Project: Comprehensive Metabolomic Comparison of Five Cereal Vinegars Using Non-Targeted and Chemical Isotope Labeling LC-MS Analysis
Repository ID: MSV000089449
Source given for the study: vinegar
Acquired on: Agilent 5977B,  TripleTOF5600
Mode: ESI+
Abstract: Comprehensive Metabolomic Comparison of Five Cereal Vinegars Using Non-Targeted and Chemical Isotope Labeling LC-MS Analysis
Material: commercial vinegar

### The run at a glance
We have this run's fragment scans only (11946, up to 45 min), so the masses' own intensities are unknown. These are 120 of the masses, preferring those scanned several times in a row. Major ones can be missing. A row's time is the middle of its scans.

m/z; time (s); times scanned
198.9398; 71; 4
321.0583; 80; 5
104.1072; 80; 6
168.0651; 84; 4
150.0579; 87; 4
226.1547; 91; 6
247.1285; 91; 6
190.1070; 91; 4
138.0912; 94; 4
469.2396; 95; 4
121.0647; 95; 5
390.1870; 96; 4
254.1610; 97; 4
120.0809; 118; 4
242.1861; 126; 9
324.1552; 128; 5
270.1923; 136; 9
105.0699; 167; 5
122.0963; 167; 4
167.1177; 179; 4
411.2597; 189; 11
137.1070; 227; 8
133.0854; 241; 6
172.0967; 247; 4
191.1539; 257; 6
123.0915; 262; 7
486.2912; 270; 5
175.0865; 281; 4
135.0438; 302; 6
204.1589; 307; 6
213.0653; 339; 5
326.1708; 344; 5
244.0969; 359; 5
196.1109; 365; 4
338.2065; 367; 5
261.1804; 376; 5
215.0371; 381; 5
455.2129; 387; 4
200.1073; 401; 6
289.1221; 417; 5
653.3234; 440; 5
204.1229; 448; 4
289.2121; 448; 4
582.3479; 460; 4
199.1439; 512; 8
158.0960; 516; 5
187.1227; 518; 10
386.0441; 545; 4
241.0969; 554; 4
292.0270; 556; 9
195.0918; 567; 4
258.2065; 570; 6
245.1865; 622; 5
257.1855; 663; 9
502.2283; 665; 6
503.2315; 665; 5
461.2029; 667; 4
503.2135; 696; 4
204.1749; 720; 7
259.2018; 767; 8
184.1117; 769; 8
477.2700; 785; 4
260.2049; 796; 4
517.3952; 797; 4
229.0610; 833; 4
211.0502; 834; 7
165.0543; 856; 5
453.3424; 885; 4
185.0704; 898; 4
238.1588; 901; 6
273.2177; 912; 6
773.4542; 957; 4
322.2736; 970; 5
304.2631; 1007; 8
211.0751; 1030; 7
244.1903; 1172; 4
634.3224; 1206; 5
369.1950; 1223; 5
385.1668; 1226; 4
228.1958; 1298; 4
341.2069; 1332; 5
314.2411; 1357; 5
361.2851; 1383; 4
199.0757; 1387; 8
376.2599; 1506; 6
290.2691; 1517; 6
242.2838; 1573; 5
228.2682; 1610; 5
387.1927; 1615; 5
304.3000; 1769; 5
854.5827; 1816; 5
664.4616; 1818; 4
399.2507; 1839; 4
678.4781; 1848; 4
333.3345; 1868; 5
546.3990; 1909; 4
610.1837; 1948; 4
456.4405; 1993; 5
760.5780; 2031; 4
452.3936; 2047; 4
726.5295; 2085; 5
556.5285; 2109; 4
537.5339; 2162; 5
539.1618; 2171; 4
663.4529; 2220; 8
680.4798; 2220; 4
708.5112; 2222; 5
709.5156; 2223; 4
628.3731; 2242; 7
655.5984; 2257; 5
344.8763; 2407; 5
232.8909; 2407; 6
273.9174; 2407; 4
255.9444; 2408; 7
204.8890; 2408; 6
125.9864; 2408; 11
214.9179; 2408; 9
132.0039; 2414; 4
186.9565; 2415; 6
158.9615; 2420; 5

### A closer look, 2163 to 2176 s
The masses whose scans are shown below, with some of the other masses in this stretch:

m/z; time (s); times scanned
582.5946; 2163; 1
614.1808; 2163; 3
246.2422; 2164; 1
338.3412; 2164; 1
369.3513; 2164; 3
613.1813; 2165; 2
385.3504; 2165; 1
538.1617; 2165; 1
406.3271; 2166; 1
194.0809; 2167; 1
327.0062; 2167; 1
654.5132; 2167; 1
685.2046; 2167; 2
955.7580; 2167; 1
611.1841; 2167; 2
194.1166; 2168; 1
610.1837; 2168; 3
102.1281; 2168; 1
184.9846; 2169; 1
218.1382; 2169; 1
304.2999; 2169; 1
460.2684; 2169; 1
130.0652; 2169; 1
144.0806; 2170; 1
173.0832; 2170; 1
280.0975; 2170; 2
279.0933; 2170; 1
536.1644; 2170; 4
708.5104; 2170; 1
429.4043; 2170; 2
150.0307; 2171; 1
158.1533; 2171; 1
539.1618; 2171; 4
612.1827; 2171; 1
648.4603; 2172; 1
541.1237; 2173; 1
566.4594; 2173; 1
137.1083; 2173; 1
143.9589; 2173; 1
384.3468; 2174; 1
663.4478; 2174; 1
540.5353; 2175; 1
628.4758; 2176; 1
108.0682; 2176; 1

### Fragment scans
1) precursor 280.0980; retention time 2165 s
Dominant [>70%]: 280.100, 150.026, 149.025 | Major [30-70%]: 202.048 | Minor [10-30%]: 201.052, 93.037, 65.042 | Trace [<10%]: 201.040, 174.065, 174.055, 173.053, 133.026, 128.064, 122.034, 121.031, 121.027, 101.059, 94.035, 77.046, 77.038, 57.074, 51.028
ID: Tentative composition C17H14NO3+.

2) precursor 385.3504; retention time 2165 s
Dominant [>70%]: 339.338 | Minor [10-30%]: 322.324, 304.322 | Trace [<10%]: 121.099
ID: Tentative composition C23H46NO3+. The selected precursor is its M+1 isotope peak.

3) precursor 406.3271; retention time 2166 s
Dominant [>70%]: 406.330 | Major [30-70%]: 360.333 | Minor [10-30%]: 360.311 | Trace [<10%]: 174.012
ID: Tentative composition C23H45NNaO3+. This ion alone may not settle the call.

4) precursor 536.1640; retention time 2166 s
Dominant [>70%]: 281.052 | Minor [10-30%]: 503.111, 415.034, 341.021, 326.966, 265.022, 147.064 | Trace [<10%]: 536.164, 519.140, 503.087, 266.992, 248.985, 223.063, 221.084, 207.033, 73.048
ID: Reads as siloxane background ion. (p = 0.95)

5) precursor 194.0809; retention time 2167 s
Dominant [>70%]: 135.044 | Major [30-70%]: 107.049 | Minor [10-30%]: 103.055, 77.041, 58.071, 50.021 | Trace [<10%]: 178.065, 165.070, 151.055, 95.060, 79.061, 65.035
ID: Tentative composition C10H12NO3+. This spectrum alone may not be enough to confirm it. (p = 0.81).
Assigned peaks: 135.044 = C8H7O2+ (C2H5NO lost); 107.049 = C7H7O+ (C3H5NO2 lost); 103.055 = C8H7+ (C2H5NO3 lost)

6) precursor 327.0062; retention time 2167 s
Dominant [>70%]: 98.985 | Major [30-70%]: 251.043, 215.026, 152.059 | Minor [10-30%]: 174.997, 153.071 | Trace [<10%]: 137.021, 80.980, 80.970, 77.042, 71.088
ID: Tentative composition C9H19Cl3O4P+. This scan alone may not settle the call.

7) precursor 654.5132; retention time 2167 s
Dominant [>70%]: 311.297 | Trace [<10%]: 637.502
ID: Tentative composition C34H72NO10+. This scan alone may not settle the call. (p = 0.70).
Assigned peaks: 311.297 = C20H39O2+
Possible structures for C34H68O10 [M+NH4]+ (probability): CCCCCCCCCCCCCCCCCC(=O)OCCOCCOCCOCCOCCOCCOCCOCCO, p=23%; none of these, p=77%

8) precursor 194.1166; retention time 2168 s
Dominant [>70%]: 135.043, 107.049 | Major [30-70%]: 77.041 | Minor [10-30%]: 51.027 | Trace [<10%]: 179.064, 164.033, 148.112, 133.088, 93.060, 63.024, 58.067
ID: Precursor loses C3H9N to 135.043. Low-mass fragments fit 148.112 C10H14N+.

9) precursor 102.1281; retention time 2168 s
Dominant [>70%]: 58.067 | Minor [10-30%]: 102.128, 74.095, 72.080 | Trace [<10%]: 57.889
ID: Tentative composition C6H16N+. This spectrum alone may not be enough to confirm it.

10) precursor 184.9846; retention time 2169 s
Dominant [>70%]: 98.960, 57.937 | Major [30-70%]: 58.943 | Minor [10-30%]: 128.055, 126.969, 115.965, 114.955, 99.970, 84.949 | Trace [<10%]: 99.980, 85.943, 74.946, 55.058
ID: Reads as inorganic or metal-containing ion. (p = 0.80)

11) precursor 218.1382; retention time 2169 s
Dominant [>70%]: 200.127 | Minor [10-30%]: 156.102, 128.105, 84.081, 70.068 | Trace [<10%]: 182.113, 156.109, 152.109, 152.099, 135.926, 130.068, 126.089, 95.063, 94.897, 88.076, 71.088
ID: Tentative composition C10H20NO4+. This ion alone may not settle the call. (p = 0.61).
Assigned peaks: 200.127 = C10H18NO3+ (H2O lost); 156.102 = C8H14NO2+ (C2H6O2 lost); 88.076 = C4H10NO+ (C6H10O3 lost); 84.081 = C5H10N+ (C5H10O4 lost)

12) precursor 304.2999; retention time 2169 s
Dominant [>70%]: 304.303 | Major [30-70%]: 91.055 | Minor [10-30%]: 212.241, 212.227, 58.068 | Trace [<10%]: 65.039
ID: Tentative composition C21H38N+. This spectrum alone may not be enough to confirm it. (p = 0.69).
Assigned peaks: 304.303 = C21H38N+ precursor; 91.055 = C7H7+
Possible structures for C21H38N [M]+ (probability): Benzododecinium, CCCCCCCCCCCC[N+](C)(C)Cc1ccccc1, p=54%; none of these, p=46%

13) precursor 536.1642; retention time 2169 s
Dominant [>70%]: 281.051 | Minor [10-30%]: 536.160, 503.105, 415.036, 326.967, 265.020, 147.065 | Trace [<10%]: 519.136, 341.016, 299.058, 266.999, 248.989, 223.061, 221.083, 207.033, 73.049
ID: Reads as siloxane background ion. (p = 0.95)

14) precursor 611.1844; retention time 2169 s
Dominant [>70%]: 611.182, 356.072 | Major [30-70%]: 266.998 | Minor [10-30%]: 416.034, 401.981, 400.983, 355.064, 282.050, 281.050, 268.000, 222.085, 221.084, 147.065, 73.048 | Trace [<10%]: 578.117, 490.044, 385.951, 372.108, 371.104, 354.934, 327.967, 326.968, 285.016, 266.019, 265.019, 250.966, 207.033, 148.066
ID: Reads as siloxane background ion. (p = 0.95)

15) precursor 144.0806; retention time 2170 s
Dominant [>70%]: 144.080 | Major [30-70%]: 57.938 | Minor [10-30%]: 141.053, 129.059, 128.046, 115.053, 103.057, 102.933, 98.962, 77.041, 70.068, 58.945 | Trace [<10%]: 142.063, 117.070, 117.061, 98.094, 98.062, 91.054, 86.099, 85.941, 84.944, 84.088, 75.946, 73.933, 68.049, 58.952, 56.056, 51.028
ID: Tentative composition C10H10N+. This spectrum alone may not be enough to confirm it. Much of the strong signal is not assigned to this ion.

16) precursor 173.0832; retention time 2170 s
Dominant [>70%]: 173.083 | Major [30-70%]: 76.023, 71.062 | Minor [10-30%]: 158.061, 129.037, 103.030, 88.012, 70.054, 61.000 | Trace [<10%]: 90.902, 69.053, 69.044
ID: Low-mass fragments fit 69.044 C3H5N2+.

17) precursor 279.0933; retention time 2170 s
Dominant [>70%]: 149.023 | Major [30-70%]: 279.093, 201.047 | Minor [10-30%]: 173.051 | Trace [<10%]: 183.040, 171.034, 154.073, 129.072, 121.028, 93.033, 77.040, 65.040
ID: Composition C18H16OP+; not identified further.

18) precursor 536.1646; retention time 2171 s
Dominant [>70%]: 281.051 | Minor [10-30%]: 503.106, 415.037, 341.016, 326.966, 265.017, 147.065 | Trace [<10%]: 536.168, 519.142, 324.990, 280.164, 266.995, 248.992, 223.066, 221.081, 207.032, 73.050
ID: Reads as siloxane background ion. (p = 0.95)

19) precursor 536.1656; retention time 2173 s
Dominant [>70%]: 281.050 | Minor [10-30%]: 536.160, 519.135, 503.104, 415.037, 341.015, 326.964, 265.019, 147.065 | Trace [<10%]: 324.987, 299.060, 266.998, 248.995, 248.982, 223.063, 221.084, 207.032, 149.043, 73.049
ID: Reads as siloxane background ion. (p = 0.95)

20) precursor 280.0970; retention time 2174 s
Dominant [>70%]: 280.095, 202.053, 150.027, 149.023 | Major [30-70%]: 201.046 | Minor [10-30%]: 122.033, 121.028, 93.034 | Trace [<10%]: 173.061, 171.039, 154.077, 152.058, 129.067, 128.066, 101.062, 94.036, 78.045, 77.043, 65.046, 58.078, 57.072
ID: Tentative composition C18H16OP+. The selected precursor is its M+1 isotope peak.

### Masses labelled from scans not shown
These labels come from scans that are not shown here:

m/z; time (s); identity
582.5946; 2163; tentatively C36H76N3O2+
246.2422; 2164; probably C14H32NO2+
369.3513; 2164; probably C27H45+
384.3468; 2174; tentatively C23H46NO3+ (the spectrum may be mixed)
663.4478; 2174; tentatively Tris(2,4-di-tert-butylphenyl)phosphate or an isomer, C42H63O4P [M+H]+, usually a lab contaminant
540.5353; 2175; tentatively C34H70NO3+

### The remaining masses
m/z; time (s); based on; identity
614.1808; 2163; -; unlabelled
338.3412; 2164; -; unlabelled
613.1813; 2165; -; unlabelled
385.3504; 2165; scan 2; perhaps an isotope peak of C23H46NO3+
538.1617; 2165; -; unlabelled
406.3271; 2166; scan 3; tentatively C23H45NNaO3+
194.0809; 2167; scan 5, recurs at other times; tentatively C10H12NO3+ (perhaps background, or a peak's tail)
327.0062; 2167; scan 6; tentatively C9H19Cl3O4P+
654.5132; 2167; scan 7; tentatively C34H72NO10+
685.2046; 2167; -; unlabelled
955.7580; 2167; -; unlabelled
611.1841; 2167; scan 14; probably a siloxane background ion
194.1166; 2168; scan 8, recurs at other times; unlabelled (perhaps background, or a peak's tail)
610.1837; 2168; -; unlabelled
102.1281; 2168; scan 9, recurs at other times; tentatively C6H16N+ (perhaps background, or a peak's tail)
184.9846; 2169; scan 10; probably an inorganic or metal-containing ion
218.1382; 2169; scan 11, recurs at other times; tentatively C10H20NO4+ (perhaps background, or a peak's tail)
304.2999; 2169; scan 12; tentatively C21H38N+
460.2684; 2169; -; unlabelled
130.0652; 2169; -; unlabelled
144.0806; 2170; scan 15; tentatively C10H10N+ (the spectrum may be mixed)
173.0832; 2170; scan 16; unlabelled
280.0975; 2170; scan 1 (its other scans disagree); tentatively C17H14NO3+
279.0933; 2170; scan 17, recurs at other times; probably C18H16OP+ (perhaps background, or a peak's tail)
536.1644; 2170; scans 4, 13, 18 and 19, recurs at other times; probably a siloxane background ion (perhaps background, or a peak's tail)
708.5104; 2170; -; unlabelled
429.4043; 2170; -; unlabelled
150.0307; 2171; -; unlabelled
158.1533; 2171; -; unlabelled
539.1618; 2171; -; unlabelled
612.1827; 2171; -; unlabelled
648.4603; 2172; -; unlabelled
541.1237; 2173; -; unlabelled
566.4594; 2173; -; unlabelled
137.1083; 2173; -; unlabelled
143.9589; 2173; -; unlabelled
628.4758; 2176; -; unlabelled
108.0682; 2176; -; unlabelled